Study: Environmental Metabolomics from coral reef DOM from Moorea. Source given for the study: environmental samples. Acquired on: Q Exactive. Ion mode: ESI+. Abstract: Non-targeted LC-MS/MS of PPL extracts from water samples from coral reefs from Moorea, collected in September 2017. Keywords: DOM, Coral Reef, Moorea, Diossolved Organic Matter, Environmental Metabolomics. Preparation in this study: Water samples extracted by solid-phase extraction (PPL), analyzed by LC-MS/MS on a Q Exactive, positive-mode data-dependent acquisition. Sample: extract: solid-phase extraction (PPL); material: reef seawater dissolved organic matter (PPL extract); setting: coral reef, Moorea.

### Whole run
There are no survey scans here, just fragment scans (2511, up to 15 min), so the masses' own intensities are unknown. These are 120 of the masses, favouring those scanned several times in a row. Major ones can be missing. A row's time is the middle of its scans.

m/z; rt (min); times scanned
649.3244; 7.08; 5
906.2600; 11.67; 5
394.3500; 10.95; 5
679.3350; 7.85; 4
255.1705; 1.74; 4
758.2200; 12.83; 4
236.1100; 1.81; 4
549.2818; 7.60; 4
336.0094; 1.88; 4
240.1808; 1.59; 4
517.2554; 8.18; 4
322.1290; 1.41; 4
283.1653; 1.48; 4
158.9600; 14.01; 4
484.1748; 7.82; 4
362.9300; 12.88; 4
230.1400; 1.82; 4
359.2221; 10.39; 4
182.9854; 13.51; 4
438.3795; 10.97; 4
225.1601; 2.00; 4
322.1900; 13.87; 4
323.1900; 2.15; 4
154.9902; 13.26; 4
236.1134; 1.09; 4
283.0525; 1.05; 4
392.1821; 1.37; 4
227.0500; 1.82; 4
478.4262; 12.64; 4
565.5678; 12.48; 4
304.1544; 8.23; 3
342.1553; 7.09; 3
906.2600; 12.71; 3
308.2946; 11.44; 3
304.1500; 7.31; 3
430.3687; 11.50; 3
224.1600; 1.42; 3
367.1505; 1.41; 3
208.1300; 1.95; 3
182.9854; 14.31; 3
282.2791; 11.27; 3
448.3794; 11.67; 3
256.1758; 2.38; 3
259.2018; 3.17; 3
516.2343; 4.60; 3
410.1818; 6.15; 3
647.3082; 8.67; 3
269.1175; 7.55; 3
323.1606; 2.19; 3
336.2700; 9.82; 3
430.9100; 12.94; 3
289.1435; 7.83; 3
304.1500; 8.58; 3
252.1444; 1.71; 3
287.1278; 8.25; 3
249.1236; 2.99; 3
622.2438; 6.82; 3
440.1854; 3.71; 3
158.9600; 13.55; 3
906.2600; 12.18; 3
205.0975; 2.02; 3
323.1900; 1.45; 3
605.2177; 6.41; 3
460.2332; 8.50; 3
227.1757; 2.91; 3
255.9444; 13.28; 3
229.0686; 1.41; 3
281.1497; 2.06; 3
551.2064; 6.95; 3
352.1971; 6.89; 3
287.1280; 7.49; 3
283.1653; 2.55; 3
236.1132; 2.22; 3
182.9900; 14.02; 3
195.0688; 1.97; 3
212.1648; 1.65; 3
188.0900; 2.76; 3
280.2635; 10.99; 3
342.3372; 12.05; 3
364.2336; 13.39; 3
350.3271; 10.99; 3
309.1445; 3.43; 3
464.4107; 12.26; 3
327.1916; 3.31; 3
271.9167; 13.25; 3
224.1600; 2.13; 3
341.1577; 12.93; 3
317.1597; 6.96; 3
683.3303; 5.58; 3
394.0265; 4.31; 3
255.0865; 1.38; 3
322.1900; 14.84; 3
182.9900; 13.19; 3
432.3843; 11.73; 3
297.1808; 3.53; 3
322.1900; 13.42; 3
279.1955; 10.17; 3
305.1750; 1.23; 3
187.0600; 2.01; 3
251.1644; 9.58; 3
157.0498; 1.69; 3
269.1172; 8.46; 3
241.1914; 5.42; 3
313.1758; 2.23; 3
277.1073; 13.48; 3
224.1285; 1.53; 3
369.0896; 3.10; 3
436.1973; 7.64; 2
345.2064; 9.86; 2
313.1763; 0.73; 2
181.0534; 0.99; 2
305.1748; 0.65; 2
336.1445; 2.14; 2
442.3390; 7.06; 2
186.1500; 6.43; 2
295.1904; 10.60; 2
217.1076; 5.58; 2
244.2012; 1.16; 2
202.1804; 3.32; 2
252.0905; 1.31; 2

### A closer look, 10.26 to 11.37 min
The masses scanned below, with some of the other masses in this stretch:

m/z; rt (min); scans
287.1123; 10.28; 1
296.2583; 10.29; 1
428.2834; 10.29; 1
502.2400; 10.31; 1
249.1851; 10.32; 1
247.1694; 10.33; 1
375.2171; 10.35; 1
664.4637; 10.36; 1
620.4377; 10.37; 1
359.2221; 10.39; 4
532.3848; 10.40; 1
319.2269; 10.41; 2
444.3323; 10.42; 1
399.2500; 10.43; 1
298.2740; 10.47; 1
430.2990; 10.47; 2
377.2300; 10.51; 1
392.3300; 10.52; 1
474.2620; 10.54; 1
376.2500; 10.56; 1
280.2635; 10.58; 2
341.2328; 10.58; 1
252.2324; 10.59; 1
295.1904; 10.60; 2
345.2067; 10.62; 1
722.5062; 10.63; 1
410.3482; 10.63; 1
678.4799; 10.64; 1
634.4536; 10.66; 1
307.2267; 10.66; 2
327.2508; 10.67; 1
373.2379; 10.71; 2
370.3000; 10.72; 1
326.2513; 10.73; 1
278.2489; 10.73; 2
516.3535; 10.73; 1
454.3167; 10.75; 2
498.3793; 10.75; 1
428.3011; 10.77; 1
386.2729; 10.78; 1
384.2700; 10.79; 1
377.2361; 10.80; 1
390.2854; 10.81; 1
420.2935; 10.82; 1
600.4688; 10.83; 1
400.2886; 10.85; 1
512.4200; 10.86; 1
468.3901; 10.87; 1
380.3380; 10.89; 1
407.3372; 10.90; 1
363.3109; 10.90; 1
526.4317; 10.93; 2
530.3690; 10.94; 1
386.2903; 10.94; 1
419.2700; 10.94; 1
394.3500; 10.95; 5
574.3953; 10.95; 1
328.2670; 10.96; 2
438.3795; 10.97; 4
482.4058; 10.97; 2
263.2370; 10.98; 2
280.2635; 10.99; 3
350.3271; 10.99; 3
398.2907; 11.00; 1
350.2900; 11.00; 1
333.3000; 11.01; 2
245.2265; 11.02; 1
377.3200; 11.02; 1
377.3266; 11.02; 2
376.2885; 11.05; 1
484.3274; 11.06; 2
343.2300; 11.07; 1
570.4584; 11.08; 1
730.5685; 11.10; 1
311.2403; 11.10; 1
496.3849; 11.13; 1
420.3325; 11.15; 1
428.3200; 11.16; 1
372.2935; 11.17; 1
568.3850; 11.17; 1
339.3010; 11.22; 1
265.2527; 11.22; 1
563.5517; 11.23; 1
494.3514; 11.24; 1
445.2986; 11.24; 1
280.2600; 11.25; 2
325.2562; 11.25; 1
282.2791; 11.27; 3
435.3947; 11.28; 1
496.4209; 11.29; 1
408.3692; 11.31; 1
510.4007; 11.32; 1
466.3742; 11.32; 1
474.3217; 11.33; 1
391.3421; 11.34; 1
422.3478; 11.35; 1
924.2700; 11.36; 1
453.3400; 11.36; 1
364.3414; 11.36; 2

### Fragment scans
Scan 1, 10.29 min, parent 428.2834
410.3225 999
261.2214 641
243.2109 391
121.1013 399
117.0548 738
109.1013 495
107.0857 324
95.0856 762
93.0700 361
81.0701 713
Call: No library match. No formula scored well. By mass alone: 121.1013 C9H13+, 117.0548 C5H9O3+, 109.1013 C8H13+, 95.0856 C7H11+, 81.0701 C6H9+.

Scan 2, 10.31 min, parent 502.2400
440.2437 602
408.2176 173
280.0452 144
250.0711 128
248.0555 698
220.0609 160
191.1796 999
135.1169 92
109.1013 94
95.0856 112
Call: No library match. No formula scored well. By mass alone: 135.1169 C10H15+, 109.1013 C8H13+, 95.0856 C7H11+.

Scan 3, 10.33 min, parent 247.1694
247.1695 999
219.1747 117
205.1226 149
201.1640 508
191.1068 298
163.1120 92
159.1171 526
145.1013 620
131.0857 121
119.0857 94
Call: Composition C16H23O2+; not identified further.

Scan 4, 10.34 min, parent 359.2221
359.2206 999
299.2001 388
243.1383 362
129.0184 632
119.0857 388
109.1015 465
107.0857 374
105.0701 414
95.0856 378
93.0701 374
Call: Assigned ions: 129.0184 C5H5O4+, 109.1015 C8H13+. Composition C22H31O4+; not identified further.

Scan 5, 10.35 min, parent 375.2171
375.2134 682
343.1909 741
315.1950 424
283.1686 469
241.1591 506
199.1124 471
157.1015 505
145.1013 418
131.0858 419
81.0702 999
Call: Composition C22H31O5+; not identified further.

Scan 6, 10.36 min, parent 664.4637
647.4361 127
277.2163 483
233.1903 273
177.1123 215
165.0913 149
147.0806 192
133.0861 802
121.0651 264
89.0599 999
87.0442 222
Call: Peaks explained: 133.0861 C6H13O3+, 89.0599 C4H9O2+. Composition C34H66NO11+; not identified further.

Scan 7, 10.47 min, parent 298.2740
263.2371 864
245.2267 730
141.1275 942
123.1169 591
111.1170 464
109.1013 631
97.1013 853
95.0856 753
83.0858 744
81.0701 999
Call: Composition C18H36NO2+; not identified further. Class: Fatty Acyls.

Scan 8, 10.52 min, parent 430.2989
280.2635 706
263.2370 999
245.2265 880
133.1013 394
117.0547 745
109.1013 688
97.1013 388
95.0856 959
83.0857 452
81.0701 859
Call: Ion C23H44NO4S+; neutral C23H43NO4S, RDBE 3; structure open.

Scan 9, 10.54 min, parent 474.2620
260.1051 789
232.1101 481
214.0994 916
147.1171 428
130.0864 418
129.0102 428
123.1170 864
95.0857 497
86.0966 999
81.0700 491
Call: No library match. Formula candidates: C23H41NO7P+, score 0.71. If right, neutral C23H40NO7P, [M+H]+. By mass alone: 147.1171 C11H15+, 123.1170 C9H15+, 95.0857 C7H11+, 86.0966 C5H12N+, 81.0700 C6H9+. Often a marker: 86.0966 (leucine or isoleucine immonium); isomers are possible.

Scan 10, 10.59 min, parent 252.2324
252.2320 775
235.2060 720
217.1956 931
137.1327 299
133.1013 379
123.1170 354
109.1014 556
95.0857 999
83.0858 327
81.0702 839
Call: C16H30NO+; most likely C16H29NO as [M+H]+. No structure assigned.

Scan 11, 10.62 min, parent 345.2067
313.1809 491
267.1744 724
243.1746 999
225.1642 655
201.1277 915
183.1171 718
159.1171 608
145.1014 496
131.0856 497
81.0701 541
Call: Best ion formula, uncertain: C21H29O4+.

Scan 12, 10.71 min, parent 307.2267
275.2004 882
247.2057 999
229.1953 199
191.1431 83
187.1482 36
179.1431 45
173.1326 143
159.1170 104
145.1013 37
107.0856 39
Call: C19H31O3+; most likely C19H30O3 as [M+H]+. No structure assigned.

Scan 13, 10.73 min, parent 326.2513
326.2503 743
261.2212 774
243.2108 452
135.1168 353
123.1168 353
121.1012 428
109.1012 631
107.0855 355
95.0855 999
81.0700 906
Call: Best ion formula, uncertain: C19H36NOS+. Another ion of the same compound would help confirm this.

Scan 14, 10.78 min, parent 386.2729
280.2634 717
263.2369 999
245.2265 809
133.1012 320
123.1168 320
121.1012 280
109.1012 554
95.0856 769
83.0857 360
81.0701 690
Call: C21H40NO3S+ fits the precursor's mass; [M+H]+ of C21H39NO3S. Structure not assigned.

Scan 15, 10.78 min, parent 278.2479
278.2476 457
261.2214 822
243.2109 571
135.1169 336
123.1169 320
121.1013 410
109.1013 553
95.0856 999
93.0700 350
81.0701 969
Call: Composition C18H32NO+; not identified further.

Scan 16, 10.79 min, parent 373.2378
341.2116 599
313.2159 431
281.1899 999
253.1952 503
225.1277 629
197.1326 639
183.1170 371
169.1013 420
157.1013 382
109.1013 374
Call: Composition C23H33O4+; not identified further.

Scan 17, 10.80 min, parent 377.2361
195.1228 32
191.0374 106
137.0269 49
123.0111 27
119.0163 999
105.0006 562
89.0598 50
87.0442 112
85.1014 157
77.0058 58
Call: C19H37O5S+; most likely C19H36O5S as [M+H]+. No structure assigned. Class: Carboxylic acids and derivatives.

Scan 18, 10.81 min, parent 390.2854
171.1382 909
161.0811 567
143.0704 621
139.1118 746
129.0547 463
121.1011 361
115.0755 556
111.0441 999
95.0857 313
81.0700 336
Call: Assigned ions: 171.1382 C10H19O2+, 143.0704 C7H11O3+, 139.1118 C9H15O+, 111.0441 C6H7O2+. C20H40NO6+; most likely C20H36O6 as [M+NH4]+. No structure assigned. Class: Fatty Acyls.

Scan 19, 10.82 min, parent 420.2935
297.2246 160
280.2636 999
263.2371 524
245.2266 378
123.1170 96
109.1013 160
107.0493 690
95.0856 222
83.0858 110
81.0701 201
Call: Assigned product ions: 280.2636 C18H34NO+, 263.2371 C18H31O+, 245.2266 C18H29+, 107.0493 C7H7O+, 95.0856 C7H11+, 81.0701 C6H9+. Best ion formula, uncertain: C25H42NO2S+.

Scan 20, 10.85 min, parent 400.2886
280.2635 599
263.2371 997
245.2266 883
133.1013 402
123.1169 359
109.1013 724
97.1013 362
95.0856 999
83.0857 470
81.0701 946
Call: Peaks explained: 263.2371 C18H31O+, 95.0856 C7H11+, 81.0701 C6H9+. C22H42NO3S+ fits the precursor's mass; [M+H]+ of C22H41NO3S. Structure not assigned.

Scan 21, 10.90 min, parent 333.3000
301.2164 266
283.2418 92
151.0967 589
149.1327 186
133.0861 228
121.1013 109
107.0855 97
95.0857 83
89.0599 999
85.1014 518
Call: C19H41O4+; most likely C19H40O4 as [M+H]+. No structure assigned. Class: Organooxygen compounds.
Possible structures for C19H40O4 [M+H]+ (probability): 0.51 2-[2-(2-tridecoxyethoxy)ethoxy]ethanol, CCCCCCCCCCCCCOCCOCCOCCO; 0.49 something else

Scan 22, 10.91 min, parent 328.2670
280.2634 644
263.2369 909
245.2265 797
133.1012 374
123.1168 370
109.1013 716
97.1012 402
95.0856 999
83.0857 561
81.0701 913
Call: Best ion formula, uncertain: C19H38NOS+. Another ion of the same compound would help confirm this.

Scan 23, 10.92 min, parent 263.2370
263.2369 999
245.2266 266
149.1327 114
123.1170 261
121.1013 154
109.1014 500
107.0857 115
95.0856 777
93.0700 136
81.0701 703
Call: Composition C18H31O+; not identified further. Class: Fatty Acyls.

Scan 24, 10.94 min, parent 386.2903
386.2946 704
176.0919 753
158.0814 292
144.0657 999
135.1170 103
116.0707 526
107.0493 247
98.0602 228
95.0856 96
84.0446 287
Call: Assigned ions: 176.0919 C7H14NO4+, 158.0814 C7H12NO3+, 144.0657 C6H10NO3+, 116.0707 C5H10NO2+, 98.0602 C5H8NO+, 84.0446 C4H6NO+. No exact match. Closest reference: aminoadipic-acid-C14:0, CCCCCCCCCCCCCC(=O)NC(CCCC(=O)O)C(=O)O ([M+H]+ 372.2744), shifted by +14.0157 (+CH2). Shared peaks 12, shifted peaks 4. Formula C21H39NO5, [M+H]+. Reads as one more CH2 (methylated form or homolog). The link is tentative.

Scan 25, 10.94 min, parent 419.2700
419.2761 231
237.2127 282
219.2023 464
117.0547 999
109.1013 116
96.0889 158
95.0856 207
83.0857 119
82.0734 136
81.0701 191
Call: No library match. No formula scored well. By mass alone: 117.0547 C5H9O3+, 109.1013 C8H13+, 95.0856 C7H11+, 83.0857 C6H11+, 81.0701 C6H9+.

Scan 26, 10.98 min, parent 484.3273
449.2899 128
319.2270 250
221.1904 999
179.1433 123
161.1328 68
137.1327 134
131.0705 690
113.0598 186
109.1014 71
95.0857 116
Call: C26H46NO7+; most likely C26H42O7 as [M+NH4]+. No structure assigned.

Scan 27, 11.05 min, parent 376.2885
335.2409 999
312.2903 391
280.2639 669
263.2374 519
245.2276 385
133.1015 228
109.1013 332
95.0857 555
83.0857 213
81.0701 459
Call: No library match. No formula scored well. By mass alone: 133.1015 C10H13+, 109.1013 C8H13+, 95.0857 C7H11+, 83.0857 C6H11+, 81.0701 C6H9+.

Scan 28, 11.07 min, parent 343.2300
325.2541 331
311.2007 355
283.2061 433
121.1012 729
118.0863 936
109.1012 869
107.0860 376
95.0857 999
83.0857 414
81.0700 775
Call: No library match. No formula scored well. By mass alone: 121.1012 C9H13+, 118.0863 C5H12NO2+, 109.1012 C8H13+, 95.0857 C7H11+, 81.0700 C6H9+.

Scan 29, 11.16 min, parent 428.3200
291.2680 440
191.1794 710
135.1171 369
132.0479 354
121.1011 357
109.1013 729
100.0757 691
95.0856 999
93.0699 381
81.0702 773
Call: Best ion formula, uncertain: C24H46NO3S+.

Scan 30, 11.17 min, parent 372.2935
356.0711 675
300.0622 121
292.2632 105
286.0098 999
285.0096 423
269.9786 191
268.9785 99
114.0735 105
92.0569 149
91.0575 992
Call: Best ion formula, uncertain: C21H42NO2S+. Much of the strong signal is not assigned to this ion.

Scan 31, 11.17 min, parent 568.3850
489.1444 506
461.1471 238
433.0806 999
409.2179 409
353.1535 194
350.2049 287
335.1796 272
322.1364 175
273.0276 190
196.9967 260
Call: Best ion formula, uncertain: C31H54NO8+. Much of the strong signal is not assigned to this ion.

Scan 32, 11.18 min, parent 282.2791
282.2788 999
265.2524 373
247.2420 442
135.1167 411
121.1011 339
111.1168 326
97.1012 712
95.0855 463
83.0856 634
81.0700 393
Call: Composition C18H36NO+; not identified further. Class: Fatty Acyls.

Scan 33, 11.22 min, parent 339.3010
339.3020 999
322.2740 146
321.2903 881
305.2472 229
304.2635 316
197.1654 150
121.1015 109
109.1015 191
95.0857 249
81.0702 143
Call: Composition C20H39N2O2+; not identified further.

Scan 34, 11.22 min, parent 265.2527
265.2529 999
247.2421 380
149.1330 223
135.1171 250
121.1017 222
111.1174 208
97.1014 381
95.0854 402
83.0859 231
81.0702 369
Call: Composition C18H33O+; not identified further. Class: Fatty Acyls.

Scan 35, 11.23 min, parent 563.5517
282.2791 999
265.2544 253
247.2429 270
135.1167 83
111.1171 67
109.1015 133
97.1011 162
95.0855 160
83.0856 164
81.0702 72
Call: Composition C36H71N2O2+; not identified further. Class: Fatty Acyls.

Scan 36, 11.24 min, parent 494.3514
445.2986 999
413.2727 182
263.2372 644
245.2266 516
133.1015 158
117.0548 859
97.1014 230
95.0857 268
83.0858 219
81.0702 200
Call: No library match. Formula candidates: C25H52NO6S+, score 0.59. By mass alone: 117.0548 C5H9O3+, 97.1014 C7H13+, 95.0857 C7H11+, 83.0858 C6H11+, 81.0702 C6H9+.

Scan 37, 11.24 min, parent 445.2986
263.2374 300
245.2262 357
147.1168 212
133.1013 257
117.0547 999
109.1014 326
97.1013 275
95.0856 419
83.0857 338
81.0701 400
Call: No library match. Formula candidates: C24H45O5S+, score 0.48. By mass alone: 117.0547 C5H9O3+, 109.1014 C8H13+, 95.0856 C7H11+, 83.0857 C6H11+, 81.0701 C6H9+.

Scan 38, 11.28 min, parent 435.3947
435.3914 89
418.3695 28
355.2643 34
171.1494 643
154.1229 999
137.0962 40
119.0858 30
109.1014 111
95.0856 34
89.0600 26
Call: Fragment formulas: 171.1494 C9H19N2O+, 154.1229 C9H16NO+, 109.1014 C8H13+. Composition C27H51N2O2+; not identified further.

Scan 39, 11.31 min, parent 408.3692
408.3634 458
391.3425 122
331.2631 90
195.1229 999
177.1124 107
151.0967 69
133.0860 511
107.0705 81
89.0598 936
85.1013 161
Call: Assigned product ions: 391.3425 C22H47O5+, 195.1229 C8H19O5+, 107.0705 C4H11O3+, 85.1013 C6H13+. Tentatively 2-[2-[2-(2-tetradecoxyethoxy)ethoxy]ethoxy]ethanol, CCCCCCCCCCCCCCOCCOCCOCCOCCO or a related isomer (C22H46O5, [M+NH4]+). Class: Organooxygen compounds.

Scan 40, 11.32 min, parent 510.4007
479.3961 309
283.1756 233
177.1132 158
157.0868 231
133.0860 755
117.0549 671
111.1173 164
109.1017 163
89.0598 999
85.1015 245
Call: C26H56NO8+; most likely C26H52O8 as [M+NH4]+. No structure assigned.

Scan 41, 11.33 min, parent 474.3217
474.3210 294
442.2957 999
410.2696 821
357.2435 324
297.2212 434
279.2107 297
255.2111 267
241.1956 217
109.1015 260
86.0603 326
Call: Best ion formula, uncertain: C28H44NO5+.

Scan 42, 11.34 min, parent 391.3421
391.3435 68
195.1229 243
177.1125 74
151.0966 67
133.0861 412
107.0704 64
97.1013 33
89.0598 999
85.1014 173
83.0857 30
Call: Comes out with scan 39, and the two masses fit one molecule, C22H46O5, as [M+NH4]+ there and [M+H]+ here. That would make the ion C22H47O5+.

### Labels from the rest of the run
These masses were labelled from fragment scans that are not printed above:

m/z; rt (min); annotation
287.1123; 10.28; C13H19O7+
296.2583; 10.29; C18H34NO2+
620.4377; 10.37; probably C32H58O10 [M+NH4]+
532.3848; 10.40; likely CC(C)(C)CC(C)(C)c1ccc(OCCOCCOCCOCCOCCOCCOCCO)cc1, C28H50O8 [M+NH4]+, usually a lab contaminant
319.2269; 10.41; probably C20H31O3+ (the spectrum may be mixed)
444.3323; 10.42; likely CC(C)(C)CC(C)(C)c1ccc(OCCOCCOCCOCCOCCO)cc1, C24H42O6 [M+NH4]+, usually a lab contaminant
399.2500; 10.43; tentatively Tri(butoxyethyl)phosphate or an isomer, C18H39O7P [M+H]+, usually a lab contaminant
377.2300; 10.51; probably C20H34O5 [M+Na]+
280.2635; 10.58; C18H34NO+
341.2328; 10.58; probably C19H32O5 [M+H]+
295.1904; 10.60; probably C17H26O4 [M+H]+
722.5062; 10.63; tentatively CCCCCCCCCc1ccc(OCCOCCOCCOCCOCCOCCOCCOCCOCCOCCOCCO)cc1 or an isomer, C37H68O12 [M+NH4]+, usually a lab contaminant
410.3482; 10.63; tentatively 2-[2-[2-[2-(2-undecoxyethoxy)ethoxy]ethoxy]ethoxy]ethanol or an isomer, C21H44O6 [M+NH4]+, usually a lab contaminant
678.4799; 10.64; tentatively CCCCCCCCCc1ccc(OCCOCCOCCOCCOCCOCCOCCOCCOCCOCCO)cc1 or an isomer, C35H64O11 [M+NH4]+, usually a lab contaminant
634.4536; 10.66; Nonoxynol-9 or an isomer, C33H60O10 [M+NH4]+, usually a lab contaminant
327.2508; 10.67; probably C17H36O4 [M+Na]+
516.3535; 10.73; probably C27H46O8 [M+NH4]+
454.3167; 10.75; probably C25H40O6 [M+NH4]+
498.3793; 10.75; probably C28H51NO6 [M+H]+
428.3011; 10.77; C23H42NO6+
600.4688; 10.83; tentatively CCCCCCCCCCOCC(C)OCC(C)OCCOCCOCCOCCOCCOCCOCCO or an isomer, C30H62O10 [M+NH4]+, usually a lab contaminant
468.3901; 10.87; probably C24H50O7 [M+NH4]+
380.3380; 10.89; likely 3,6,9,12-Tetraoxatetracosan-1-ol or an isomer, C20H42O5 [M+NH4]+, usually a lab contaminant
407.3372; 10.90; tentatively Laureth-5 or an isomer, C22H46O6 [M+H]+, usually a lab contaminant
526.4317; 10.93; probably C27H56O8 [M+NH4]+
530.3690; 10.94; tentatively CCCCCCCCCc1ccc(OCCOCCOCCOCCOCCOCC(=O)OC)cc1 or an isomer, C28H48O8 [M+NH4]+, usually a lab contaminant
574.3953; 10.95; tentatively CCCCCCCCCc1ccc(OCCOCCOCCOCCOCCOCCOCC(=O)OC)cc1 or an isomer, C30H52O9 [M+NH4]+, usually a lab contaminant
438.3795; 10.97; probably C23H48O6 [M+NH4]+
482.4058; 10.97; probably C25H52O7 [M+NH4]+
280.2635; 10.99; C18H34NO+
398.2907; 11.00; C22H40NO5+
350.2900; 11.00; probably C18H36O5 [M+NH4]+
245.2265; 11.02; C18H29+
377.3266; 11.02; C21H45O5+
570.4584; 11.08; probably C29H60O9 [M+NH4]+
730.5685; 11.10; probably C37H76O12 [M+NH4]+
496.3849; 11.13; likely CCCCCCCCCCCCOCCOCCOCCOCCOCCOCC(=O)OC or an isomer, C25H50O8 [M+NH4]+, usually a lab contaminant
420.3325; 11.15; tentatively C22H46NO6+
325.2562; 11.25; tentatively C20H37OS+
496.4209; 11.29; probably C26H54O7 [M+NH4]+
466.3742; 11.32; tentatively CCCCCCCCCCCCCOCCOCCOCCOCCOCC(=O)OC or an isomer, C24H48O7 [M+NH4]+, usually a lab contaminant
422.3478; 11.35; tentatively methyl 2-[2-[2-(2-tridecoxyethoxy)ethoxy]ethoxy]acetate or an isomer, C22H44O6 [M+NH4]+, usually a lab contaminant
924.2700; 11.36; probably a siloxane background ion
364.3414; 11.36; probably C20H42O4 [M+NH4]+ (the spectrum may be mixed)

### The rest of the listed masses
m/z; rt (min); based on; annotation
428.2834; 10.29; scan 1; unknown
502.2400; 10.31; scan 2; unknown
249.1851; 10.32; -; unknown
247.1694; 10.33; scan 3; C16H23O2+
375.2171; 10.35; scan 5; C22H31O5+
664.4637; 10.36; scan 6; C34H66NO11+
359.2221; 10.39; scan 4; C22H31O4+
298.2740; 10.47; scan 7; C18H36NO2+
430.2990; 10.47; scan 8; C23H44NO4S+
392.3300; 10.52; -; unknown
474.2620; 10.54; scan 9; unknown
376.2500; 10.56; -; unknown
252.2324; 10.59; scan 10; probably C16H29NO [M+H]+
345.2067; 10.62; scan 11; tentatively C21H29O4+
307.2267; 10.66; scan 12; probably C19H30O3 [M+H]+
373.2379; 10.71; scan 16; C23H33O4+
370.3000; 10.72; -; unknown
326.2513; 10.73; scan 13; tentatively C19H36NOS+
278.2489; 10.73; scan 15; C18H32NO+
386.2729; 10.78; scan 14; probably C21H39NO3S [M+H]+
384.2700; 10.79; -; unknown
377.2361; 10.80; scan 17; probably C19H36O5S [M+H]+
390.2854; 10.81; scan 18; probably C20H36O6 [M+NH4]+
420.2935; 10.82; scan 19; tentatively C25H42NO2S+
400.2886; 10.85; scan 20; probably C22H41NO3S [M+H]+
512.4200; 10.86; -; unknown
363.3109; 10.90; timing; probably [M+H]+ of the molecule that gives 380.3380 (likely 3,6,9,12-Tetraoxatetracosan-1-ol or an isomer), usually a lab contaminant
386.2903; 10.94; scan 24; probably C21H39NO5 [M+H]+
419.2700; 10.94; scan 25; unknown
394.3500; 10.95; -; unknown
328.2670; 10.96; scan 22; tentatively C19H38NOS+
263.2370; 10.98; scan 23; C18H31O+
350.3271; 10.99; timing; probably [M+NH4]+ of the molecule that gives 333.3000 (C19H40O4)
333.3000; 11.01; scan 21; probably C19H40O4 [M+H]+
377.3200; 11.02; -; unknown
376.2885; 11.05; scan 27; unknown
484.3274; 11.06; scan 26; probably C26H42O7 [M+NH4]+
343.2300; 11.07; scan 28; unknown
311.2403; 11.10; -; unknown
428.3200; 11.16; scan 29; tentatively C24H46NO3S+
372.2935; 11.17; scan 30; tentatively C21H42NO2S+ (the spectrum may be mixed)
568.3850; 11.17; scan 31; tentatively C31H54NO8+ (the spectrum may be mixed)
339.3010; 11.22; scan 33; C20H39N2O2+
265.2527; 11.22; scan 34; C18H33O+
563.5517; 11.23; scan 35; C36H71N2O2+
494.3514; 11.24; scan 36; unknown
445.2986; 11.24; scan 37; unknown
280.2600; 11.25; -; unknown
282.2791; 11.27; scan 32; C18H36NO+
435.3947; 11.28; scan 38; C27H51N2O2+
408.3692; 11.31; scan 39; tentatively 2-[2-[2-(2-tetradecoxyethoxy)ethoxy]ethoxy]ethanol or an isomer, C22H46O5 [M+NH4]+, usually a lab contaminant
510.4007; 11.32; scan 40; probably C26H52O8 [M+NH4]+, in a PEG-type series, so probably a contaminant
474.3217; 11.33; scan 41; tentatively C28H44NO5+
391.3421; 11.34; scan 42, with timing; probably [M+H]+ of the molecule that gives 408.3692 (C22H46O5), usually a lab contaminant
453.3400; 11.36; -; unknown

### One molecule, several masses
- At 10.89 min, 2 masses probably come from one molecule, likely 3,6,9,12-Tetraoxatetracosan-1-ol or an isomer (C20H42O5), usually a lab contaminant: 380.3380 [M+NH4]+ and 363.3109 [M+H]+.
- At 11.01 min, 2 masses probably come from one molecule, C19H40O4: 333.3000 [M+H]+ and 350.3271 [M+NH4]+.
- At 11.31 min, 2 masses probably come from one molecule, tentatively 2-[2-[2-(2-tetradecoxyethoxy)ethoxy]ethoxy]ethanol or an isomer (C22H46O5), usually a lab contaminant: 408.3692 [M+NH4]+ and 391.3421 [M+H]+.